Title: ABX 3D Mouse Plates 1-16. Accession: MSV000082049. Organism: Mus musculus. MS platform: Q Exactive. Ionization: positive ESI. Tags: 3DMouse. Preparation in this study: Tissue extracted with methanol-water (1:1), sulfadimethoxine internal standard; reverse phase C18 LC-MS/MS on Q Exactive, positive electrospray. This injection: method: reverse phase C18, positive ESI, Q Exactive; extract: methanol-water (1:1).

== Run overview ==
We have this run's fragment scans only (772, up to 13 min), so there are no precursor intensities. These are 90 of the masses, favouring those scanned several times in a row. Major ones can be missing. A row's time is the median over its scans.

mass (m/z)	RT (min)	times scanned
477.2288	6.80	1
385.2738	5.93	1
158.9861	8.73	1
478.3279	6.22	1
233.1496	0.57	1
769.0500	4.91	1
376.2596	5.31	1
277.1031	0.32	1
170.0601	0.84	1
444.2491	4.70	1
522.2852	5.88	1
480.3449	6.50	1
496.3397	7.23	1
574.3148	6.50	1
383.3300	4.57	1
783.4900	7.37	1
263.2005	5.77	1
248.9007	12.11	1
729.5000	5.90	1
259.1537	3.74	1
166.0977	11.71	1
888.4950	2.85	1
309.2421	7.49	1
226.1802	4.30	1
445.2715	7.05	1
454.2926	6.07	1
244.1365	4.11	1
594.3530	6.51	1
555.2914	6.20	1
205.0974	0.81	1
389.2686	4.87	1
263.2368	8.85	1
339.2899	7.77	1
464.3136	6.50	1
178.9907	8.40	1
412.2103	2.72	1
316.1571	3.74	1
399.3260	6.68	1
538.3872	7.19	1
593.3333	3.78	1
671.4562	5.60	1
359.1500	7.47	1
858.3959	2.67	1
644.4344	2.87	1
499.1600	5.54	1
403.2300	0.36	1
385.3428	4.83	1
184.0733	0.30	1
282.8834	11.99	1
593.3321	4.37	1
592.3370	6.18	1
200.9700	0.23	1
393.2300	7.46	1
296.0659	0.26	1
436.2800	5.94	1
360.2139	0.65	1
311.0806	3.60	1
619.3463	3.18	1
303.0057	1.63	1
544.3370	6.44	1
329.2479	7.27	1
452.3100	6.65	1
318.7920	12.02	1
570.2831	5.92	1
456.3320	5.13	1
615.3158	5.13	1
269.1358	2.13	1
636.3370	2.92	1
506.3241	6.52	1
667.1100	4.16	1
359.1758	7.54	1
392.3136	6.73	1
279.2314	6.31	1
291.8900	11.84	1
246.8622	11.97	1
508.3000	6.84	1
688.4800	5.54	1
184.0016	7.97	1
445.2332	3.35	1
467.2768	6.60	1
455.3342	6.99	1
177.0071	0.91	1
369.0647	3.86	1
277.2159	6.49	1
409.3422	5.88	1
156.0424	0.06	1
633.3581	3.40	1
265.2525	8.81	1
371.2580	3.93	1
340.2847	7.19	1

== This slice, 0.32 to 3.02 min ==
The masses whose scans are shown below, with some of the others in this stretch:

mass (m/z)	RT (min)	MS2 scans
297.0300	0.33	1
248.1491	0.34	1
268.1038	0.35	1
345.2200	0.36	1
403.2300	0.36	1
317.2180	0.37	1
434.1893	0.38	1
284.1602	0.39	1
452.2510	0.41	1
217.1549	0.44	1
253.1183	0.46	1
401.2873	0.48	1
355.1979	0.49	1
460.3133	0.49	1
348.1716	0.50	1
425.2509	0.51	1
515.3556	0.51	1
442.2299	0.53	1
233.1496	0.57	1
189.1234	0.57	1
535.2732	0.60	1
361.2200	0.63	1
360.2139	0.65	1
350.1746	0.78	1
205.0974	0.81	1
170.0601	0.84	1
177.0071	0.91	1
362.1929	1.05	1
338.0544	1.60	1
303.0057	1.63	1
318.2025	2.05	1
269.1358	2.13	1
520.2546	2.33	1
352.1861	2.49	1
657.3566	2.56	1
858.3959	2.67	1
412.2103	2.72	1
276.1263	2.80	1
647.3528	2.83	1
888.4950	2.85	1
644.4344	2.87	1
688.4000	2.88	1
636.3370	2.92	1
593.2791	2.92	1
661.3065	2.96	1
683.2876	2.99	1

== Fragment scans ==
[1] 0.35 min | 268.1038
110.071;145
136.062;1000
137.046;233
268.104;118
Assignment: [M+H]+ of C10H13N5O4, probably Adenosine, Nc1ncnc2c1ncn2C1OC(CO)C(O)C1O. Class: Purine nucleosides.
Peak formulas, by exact mass: 110.071 C5H8N3+; 136.062 C5H6N5+ protonated adenine; 137.046 C5H5N4O+; 268.104 C10H14N5O4+ (precursor)
Structure candidates for C10H13N5O4 [M+H]+, most likely first: Adenosine, Nc1ncnc2c1ncn2C1OC(CO)C(O)C1O, p=0.70; something else, p=0.30

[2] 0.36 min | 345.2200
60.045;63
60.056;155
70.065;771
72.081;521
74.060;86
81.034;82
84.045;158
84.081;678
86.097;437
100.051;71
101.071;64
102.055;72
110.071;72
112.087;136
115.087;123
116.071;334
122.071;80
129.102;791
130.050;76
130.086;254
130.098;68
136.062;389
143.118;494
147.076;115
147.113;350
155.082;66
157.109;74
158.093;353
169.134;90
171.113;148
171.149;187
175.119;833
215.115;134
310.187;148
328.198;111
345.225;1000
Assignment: Low-mass fragments fit 171.149 C9H19N2O+, 171.113 C8H15N2O2+, 169.134 C9H17N2O+, 155.082 C7H11N2O2+, 147.113 C6H15N2O2+, 143.118 C7H15N2O+, 136.062 C5H6N5+, 130.098 C5H12N3O+, 130.086 C6H12NO2+, 130.050 C5H8NO3+, 129.102 C6H13N2O+, 122.071 C6H8N3+, 116.071 C5H10NO2+, 115.087 C5H11N2O+, 112.087 C5H10N3+, 110.071 C5H8N3+, 102.055 C4H8NO2+, 101.071 C4H9N2O+, 100.051 C3H6N3O+, 86.097 C5H12N+, 84.081 C5H10N+, 84.045 C4H6NO+, 81.034 C5H5O+, 74.060 C3H8NO+, 72.081 C4H10N+, 70.065 C4H8N+, 60.045 C2H6NO+. Commonly read as 136.062 (protonated adenine), 86.097 (leucine or isoleucine immonium), 84.081 (lysine or pipecolate immonium), though other structures fit.

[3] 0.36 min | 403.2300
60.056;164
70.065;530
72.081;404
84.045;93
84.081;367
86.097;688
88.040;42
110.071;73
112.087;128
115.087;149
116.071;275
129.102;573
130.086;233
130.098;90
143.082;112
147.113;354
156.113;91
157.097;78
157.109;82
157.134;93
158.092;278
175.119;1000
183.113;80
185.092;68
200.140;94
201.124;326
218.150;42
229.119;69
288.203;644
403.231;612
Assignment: Likely formula C16H30N6O6 ([M+H]+, ion C16H31N6O6+). Class: Polypeptides.
Peak formulas, by exact mass: 70.065 C4H8N+; 72.081 C4H10N+; 84.045 C4H6NO+; 84.081 C5H10N+; 86.097 C5H12N+; 88.040 C3H6NO2+; 110.071 C5H8N3+; 112.087 C5H10N3+; 115.087 C5H11N2O+; 116.071 C5H10NO2+; 129.102 C6H13N2O+; 130.086 C6H12NO2+; 130.098 C5H12N3O+; 143.082 C6H11N2O2+; 147.113 C6H15N2O2+; 156.113 C7H14N3O+; 157.097 C7H13N2O2+; 157.109 C6H13N4O+; 157.134 C8H17N2O+; 158.092 C6H12N3O2+; 175.119 C6H15N4O2+; 183.113 C9H15N2O2+; 185.092 C8H13N2O3+; 200.140 C9H18N3O2+; 201.124 C9H17N2O3+; 218.150 C9H20N3O3+; 229.119 C10H17N2O4+; 288.203 C12H26N5O3+; 403.231 C16H31N6O6+ (precursor)

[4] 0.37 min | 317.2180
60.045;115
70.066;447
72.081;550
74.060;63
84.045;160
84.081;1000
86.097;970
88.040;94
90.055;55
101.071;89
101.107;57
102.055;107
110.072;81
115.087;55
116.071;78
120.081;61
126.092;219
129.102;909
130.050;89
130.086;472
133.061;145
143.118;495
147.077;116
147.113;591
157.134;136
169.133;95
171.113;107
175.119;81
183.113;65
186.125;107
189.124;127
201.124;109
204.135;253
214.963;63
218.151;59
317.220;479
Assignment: Likely formula C14H28N4O4 ([M+H]+, ion C14H29N4O4+). Class: Polypeptides.
Peak formulas, by exact mass: 60.045 C2H6NO+; 70.066 C4H8N+; 72.081 C4H10N+; 74.060 C3H8NO+; 84.045 C4H6NO+; 84.081 C5H10N+; 86.097 C5H12N+; 88.040 C3H6NO2+; 90.055 C3H8NO2+; 101.071 C4H9N2O+; 101.107 C5H13N2+; 102.055 C4H8NO2+; 110.072 C5H8N3+; 115.087 C5H11N2O+; 116.071 C5H10NO2+; 120.081 C8H10N+; 126.092 C7H12NO+; 129.102 C6H13N2O+; 130.050 C5H8NO3+; 130.086 C6H12NO2+; 133.061 C4H9N2O3+; 143.118 C7H15N2O+; 147.077 C5H11N2O3+; 147.113 C6H15N2O2+; 157.134 C8H17N2O+; 169.133 C9H17N2O+; 171.113 C8H15N2O2+; 175.119 C6H15N4O2+; 183.113 C9H15N2O2+; 186.125 C8H16N3O2+; 189.124 C8H17N2O3+; 201.124 C9H17N2O3+; 204.135 C8H18N3O3+; 218.151 C9H20N3O3+ (loss of C5H9NO); 317.220 C14H29N4O4+ (precursor)
Structure candidates for C14H28N4O4 [M+H]+, most likely first: leucylglycyllysine, CC(C)CC(N)C(=O)NCC(=O)NC(CCCCN)C(=O)O, p=0.09; isoleucylglycyllysine, CCC(C)C(N)C(=O)NCC(=O)NC(CCCCN)C(=O)O, p=0.07; glycylisoleucyllysine, CCC(C)C(NC(=O)CN)C(=O)NC(CCCCN)C(=O)O, p=0.04; something else, p=0.80

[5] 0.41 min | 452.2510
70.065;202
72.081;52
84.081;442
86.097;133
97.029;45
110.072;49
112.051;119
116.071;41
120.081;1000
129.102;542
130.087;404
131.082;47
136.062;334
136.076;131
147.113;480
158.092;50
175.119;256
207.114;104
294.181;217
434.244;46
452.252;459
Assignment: Likely formula C21H33N5O6 ([M+H]+, ion C21H34N5O6+). Class: Polypeptides.
Peak formulas, by exact mass: 70.065 C4H8N+; 72.081 C4H10N+; 84.081 C5H10N+; 86.097 C5H12N+; 97.029 C5H5O2+; 110.072 C5H8N3+; 112.051 C4H6N3O+; 116.071 C5H10NO2+; 120.081 C8H10N+; 129.102 C6H13N2O+; 130.087 C6H12NO2+; 131.082 C5H11N2O2+; 136.062 C5H6N5+; 136.076 C8H10NO+; 147.113 C6H15N2O2+; 158.092 C6H12N3O2+; 175.119 C6H15N4O2+; 207.114 C11H15N2O2+; 294.181 C15H24N3O3+; 452.252 C21H34N5O6+ (precursor)
Structure candidates for C21H33N5O6 [M+H]+, most likely first: CC(N)C(=O)NC(CO)C(=O)NC(Cc1ccccc1)C(=O)NC(CCCCN)C(=O)O (in silico), p=0.15; CC(NC(=O)C(N)CO)C(=O)NC(Cc1ccccc1)C(=O)NC(CCCCN)C(=O)O (in silico), p=0.03; something else, p=0.82

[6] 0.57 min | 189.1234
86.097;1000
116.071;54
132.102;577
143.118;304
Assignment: Level 3: related to the [M+H]+ ion of Gly-Val, CC(C)C(NC(=O)CN)C(=O)O, with +CH2 (+14.0157 Da). 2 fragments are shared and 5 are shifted. Likely C8H16N2O3, observed as [M+H]+. Most simply one more CH2 (methylated form or homolog), position undetermined.
Peak formulas, by exact mass: 86.097 C5H12N+; 116.071 C5H10NO2+ (loss of C3H7NO); 132.102 C6H14NO2+ (loss of C2H3NO); 143.118 C7H15N2O+ (loss of CH2O2)

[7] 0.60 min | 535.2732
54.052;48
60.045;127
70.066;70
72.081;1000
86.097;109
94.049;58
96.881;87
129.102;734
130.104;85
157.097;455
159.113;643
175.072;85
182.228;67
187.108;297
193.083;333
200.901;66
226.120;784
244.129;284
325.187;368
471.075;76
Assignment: Likely formula C21H38N6O10 ([M+H]+, ion C21H39N6O10+). Class: Polypeptides.
Peak formulas, by exact mass: 60.045 C2H6NO+; 70.066 C4H8N+; 72.081 C4H10N+; 86.097 C5H12N+; 94.049 C2H8NO3+; 129.102 C6H13N2O+; 157.097 C7H13N2O2+; 159.113 C7H15N2O2+; 187.108 C8H15N2O3+; 226.120 C10H16N3O3+; 244.129 C10H18N3O4+; 325.187 C15H25N4O4+

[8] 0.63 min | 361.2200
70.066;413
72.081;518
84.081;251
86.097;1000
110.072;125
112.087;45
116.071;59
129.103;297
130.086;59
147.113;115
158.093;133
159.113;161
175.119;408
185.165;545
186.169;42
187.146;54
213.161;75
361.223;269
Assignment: Low-mass fragments fit 159.113 C7H15N2O2+, 158.093 C6H12N3O2+, 147.113 C6H15N2O2+, 130.086 C6H12NO2+, 129.103 C6H13N2O+, 110.072 C5H8N3+, 86.097 C5H12N+, 84.081 C5H10N+, 72.081 C4H10N+, 70.066 C4H8N+. Commonly read as 86.097 (leucine or isoleucine immonium), 84.081 (lysine or pipecolate immonium), 70.066 (proline immonium), though other structures fit. Formula candidates: C14H29N6O5+, score 0.10.

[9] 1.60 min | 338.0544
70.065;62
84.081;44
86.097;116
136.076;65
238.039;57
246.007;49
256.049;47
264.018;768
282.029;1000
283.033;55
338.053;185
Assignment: Low-mass fragments fit 136.076 C8H10NO+, 86.097 C5H12N+, 70.065 C4H8N+. Formula candidates: C11H16NO9S+, score 0.16.

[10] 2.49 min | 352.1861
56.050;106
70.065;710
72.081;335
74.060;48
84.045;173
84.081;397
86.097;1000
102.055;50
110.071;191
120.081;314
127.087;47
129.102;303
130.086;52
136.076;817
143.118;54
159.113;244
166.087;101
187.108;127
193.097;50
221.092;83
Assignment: Likely formula C17H25N3O5 ([M+H]+, ion C17H26N3O5+).
Peak formulas, by exact mass: 56.050 C3H6N+; 70.065 C4H8N+; 72.081 C4H10N+; 74.060 C3H8NO+; 84.045 C4H6NO+; 84.081 C5H10N+; 86.097 C5H12N+; 102.055 C4H8NO2+; 110.071 C5H8N3+; 120.081 C8H10N+; 127.087 C6H11N2O+; 129.102 C6H13N2O+; 130.086 C6H12NO2+; 136.076 C8H10NO+; 143.118 C7H15N2O+; 159.113 C7H15N2O2+; 166.087 C9H12NO2+; 187.108 C8H15N2O3+; 193.097 C10H13N2O2+; 221.092 C11H13N2O3+

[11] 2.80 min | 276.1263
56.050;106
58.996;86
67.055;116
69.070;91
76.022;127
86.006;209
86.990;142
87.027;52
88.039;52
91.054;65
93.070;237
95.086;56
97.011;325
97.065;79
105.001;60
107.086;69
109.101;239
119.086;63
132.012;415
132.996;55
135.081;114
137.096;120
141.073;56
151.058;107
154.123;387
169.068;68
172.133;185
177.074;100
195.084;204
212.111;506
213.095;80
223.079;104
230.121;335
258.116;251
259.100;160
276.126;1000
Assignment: Tentatively 2-(7-carboxyheptyl)-1,3-thiazolidine-4-carboxylic acid, O=C(O)CCCCCCCC1NC(C(=O)O)CS1 (C12H21NO4S, [M+H]+). Class: Carboxylic acids and derivatives.
Peak formulas, by exact mass: 56.050 C3H6N+; 58.996 C2H3S+; 67.055 C5H7+; 69.070 C5H9+; 76.022 C2H6NS+; 86.006 C3H4NS+; 86.990 C3H3OS+; 87.027 C4H7S+; 88.039 C3H6NO2+; 91.054 C7H7+; 93.070 C7H9+; 95.086 C7H11+; 97.011 C5H5S+; 97.065 C6H9O+; 105.001 C3H5O2S+; 107.086 C8H11+; 109.101 C8H13+; 119.086 C9H11+; 132.012 C4H6NO2S+; 132.996 C4H5O3S+; 135.081 C9H11O+; 137.096 C9H13O+; 141.073 C8H13S+; 151.058 C9H11S+; 154.123 C9H16NO+; 169.068 C9H13OS+; 172.133 C9H18NO2+; 177.074 C11H13S+; 195.084 C11H15OS+; 212.111 C11H18NOS+ (loss of CH2O2 + H2O); 213.095 C11H17O2S+ (loss of CH5NO2); 223.079 C12H15O2S+ (loss of 2 H2O + NH3); 230.121 C11H20NO2S+ (loss of CH2O2); 258.116 C12H20NO3S+ (loss of H2O); 259.100 C12H19O4S+ (loss of NH3); 276.126 C12H22NO4S+ (precursor)
Structure candidates for C12H21NO4S [M+H]+, most likely first: 2-(7-carboxyheptyl)-1,3-thiazolidine-4-carboxylic acid, O=C(O)CCCCCCCC1NC(C(=O)O)CS1, p=0.68; something else, p=0.32

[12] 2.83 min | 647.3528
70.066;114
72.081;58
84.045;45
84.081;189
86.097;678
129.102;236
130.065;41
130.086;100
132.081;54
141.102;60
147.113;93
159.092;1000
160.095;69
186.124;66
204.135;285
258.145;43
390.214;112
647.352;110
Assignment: Tentative composition C28H49N6O11+. What was isolated is the M+2 isotope of that ion.

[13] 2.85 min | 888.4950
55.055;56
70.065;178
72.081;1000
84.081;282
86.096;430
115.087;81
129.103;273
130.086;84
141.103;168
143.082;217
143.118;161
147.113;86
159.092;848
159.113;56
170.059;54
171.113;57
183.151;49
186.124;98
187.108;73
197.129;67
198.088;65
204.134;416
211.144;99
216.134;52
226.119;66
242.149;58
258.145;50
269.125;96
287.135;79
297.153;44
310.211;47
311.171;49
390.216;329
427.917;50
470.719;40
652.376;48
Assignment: Tentative composition C41H66N11O11+.
Peak formulas, by exact mass: 55.055 C4H7+; 70.065 C4H8N+; 72.081 C4H10N+; 84.081 C5H10N+; 86.096 C5H12N+; 115.087 C5H11N2O+; 129.103 C6H13N2O+; 130.086 C6H12NO2+; 141.103 C7H13N2O+; 143.082 C6H11N2O2+; 143.118 C7H15N2O+; 147.113 C6H15N2O2+; 159.092 C10H11N2+; 159.113 C7H15N2O2+; 171.113 C8H15N2O2+; 186.124 C8H16N3O2+; 187.108 C8H15N2O3+; 197.129 C10H17N2O2+; 198.088 C8H12N3O3+; 204.134 C8H18N3O3+; 211.144 C11H19N2O2+; 216.134 C9H18N3O3+; 226.119 C10H16N3O3+; 258.145 C11H20N3O4+; 287.135 C11H19N4O5+; 310.211 C12H24N9O+; 311.171 C13H27O8+; 390.216 C20H24N9+

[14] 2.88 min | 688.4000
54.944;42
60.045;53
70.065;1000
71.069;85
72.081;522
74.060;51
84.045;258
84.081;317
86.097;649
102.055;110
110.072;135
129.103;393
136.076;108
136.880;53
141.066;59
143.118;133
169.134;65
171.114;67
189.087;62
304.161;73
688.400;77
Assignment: Low-mass fragments fit 171.114 C8H15N2O2+, 169.134 C9H17N2O+, 143.118 C7H15N2O+, 141.066 C6H9N2O2+, 136.076 C8H10NO+, 129.103 C6H13N2O+, 110.072 C5H8N3+, 102.055 C4H8NO2+, 86.097 C5H12N+, 84.081 C5H10N+, 84.045 C4H6NO+, 74.060 C3H8NO+, 72.081 C4H10N+, 70.065 C4H8N+, 60.045 C2H6NO+. Commonly read as 86.097 (leucine or isoleucine immonium), 84.081 (lysine or pipecolate immonium), 84.045 (glutamate or glutamine fragment), though other structures fit.

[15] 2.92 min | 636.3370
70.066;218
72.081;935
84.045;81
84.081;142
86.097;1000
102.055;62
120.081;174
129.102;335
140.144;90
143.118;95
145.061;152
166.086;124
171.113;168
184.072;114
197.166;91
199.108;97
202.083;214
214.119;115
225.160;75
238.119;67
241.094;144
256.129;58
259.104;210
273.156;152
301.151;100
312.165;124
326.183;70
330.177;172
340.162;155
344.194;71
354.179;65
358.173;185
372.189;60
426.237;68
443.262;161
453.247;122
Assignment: Tentative composition C29H46N7O9+.
Peak formulas, by exact mass: 70.066 C4H8N+; 72.081 C4H10N+; 84.045 C4H6NO+; 84.081 C5H10N+; 86.097 C5H12N+; 102.055 C4H8NO2+; 120.081 C8H10N+; 129.102 C6H13N2O+; 140.144 C9H18N+; 143.118 C7H15N2O+; 145.061 C5H9N2O3+; 166.086 C9H12NO2+; 171.113 C8H15N2O2+; 184.072 C7H10N3O3+; 197.166 C11H21N2O+; 199.108 C9H15N2O3+; 202.083 C7H12N3O4+; 214.119 C9H16N3O3+; 225.160 C12H21N2O2+; 238.119 C11H16N3O3+; 241.094 C11H15NO5+•; 256.129 C11H18N3O4+; 259.104 C9H15N4O5+; 273.156 C11H21N4O4+; 301.151 C12H21N4O5+; 312.165 C12H26NO8+; 326.183 C14H24N5O4+; 340.162 C14H22N5O5+; 358.173 C14H24N5O6+; 372.189 C15H26N5O6+; 443.262 C19H35N6O6+; 453.247 C20H33N6O6+

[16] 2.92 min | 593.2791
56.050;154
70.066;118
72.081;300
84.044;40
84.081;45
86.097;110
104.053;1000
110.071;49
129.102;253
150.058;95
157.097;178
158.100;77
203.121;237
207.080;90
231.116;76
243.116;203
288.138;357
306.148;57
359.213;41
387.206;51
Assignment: Likely formula C24H44N6O7S2 ([M+H]+, ion C24H45N6O7S2+).
Peak formulas, by exact mass: 56.050 C3H6N+; 70.066 C4H8N+; 72.081 C4H10N+; 84.044 C4H6NO+; 84.081 C5H10N+; 86.097 C5H12N+; 104.053 C4H10NS+; 110.071 C5H8N3+; 129.102 C6H13N2O+; 150.058 C5H12NO2S+; 157.097 C7H13N2O2+; 203.121 C9H19N2OS+; 231.116 C10H19N2O2S+; 306.148 C12H24N3O4S+; 387.206 C17H31N4O4S+

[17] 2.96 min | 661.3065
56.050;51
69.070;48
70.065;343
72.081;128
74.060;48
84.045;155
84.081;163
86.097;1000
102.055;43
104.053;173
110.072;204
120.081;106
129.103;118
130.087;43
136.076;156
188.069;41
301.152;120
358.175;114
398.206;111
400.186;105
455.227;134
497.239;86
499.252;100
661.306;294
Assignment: Likely formula C30H46N4O11 ([M+Na]+, ion C30H46N4NaO11+). This scan alone may not settle the call.
Peak formulas, by exact mass: 56.050 C3H6N+; 69.070 C5H9+; 70.065 C4H8N+; 72.081 C4H10N+; 74.060 C3H8NO+; 84.045 C4H6NO+; 84.081 C5H10N+; 86.097 C5H12N+; 102.055 C4H8NO2+; 110.072 C5H8N3+; 120.081 C8H10N+; 129.103 C6H13N2O+; 130.087 C6H12NO2+; 136.076 C8H10NO+; 188.069 C9H11NNaO2+; 301.152 C15H22N2NaO3+; 358.175 C17H25N3NaO4+; 398.206 C20H29N3NaO4+; 661.306 C30H46N4NaO11+ (precursor)
Structure candidates for C30H46N4O11 [M+Na]+, most likely first: CC(C)CC(NC(=O)C(NCC(=O)C(O)C(O)C(O)CO)C(C)O)C(=O)NC(Cc1ccccc1)C(=O)N1CCCC1C(=O)O (in silico), p=0.07; CC(C)CC(NC(=O)C1CCCN1C(=O)C(NCC(=O)C(O)C(O)C(O)CO)C(C)O)C(=O)NC(Cc1ccccc1)C(=O)O (in silico), p=0.05; something else, p=0.88

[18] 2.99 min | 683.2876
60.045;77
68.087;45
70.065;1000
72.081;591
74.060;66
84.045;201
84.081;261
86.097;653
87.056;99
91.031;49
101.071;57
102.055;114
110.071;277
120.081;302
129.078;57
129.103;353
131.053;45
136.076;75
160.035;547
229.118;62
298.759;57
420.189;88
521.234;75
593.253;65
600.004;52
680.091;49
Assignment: Comes out with scan 17, and together they fit one molecule, C30H46N4O11, as [M+Na]+ there and [M+2Na-H]+ here. Without that clue: Low-mass fragments fit 136.076 C8H10NO+, 129.103 C6H13N2O+, 120.081 C8H10N+, 110.071 C5H8N3+, 102.055 C4H8NO2+, 101.071 C4H9N2O+, 87.056 C3H7N2O+, 86.097 C5H12N+, 84.081 C5H10N+, 84.045 C4H6NO+, 74.060 C3H8NO+, 72.081 C4H10N+, 70.065 C4H8N+, 60.045 C2H6NO+. Commonly read as 120.081 (phenylalanine immonium), 110.071 (histidine immonium), 86.097 (leucine or isoleucine immonium), though other structures fit.

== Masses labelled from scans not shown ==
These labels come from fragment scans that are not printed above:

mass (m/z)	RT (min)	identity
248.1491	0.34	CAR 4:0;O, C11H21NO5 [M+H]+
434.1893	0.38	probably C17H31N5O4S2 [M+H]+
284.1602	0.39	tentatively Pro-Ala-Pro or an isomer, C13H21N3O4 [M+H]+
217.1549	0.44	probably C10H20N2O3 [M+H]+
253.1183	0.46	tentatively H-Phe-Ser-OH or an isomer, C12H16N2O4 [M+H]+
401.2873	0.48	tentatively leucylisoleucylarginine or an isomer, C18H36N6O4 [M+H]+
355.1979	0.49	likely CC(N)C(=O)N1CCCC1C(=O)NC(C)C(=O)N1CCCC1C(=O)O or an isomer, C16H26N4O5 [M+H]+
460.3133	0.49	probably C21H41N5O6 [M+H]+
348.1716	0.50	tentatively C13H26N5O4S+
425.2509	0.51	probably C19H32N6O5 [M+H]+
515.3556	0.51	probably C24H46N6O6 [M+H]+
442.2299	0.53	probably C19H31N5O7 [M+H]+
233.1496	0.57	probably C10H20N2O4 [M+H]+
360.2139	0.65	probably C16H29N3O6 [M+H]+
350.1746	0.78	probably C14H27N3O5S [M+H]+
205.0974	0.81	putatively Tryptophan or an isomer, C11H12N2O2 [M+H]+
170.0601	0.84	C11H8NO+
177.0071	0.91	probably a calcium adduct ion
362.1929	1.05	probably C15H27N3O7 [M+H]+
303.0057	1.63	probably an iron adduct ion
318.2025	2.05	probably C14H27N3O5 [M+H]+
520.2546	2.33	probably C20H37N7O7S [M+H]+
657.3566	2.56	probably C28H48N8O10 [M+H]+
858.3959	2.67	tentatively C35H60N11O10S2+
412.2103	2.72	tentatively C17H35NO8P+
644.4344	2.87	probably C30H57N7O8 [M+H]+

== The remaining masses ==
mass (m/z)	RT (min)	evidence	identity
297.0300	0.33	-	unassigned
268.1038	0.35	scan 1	likely Adenosine, C10H13N5O4 [M+H]+
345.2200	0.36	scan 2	unassigned
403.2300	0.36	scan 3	probably C16H30N6O6 [M+H]+
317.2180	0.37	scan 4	probably C14H28N4O4 [M+H]+
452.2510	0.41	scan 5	probably C21H33N5O6 [M+H]+
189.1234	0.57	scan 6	probably C8H16N2O3 [M+H]+
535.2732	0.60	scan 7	probably C21H38N6O10 [M+H]+
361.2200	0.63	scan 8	unassigned
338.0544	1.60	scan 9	unassigned
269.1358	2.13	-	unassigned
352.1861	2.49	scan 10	probably C17H25N3O5 [M+H]+
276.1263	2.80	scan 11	tentatively 2-(7-carboxyheptyl)-1,3-thiazolidine-4-carboxylic acid, C12H21NO4S [M+H]+
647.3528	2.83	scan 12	perhaps an isotope peak of C28H49N6O11+
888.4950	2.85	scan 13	tentatively C41H66N11O11+
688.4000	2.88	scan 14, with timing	probably [M+2Na-H]+ of the molecule that gives 644.4344 (C30H57N7O8)
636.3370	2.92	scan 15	tentatively C29H46N7O9+
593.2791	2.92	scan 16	probably C24H44N6O7S2 [M+H]+
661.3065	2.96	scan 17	probably C30H46N4O11 [M+Na]+
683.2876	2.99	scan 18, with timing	probably [M+2Na-H]+ of the molecule that gives 661.3065 (C30H46N4O11)

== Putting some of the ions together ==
- At 2.87 min, 2 masses probably come from one molecule, C30H57N7O8: 644.4344 [M+H]+ and 688.4000 [M+2Na-H]+.
- At 2.96 min, 2 masses probably come from one molecule, C30H46N4O11: 661.3065 [M+Na]+ and 683.2876 [M+2Na-H]+.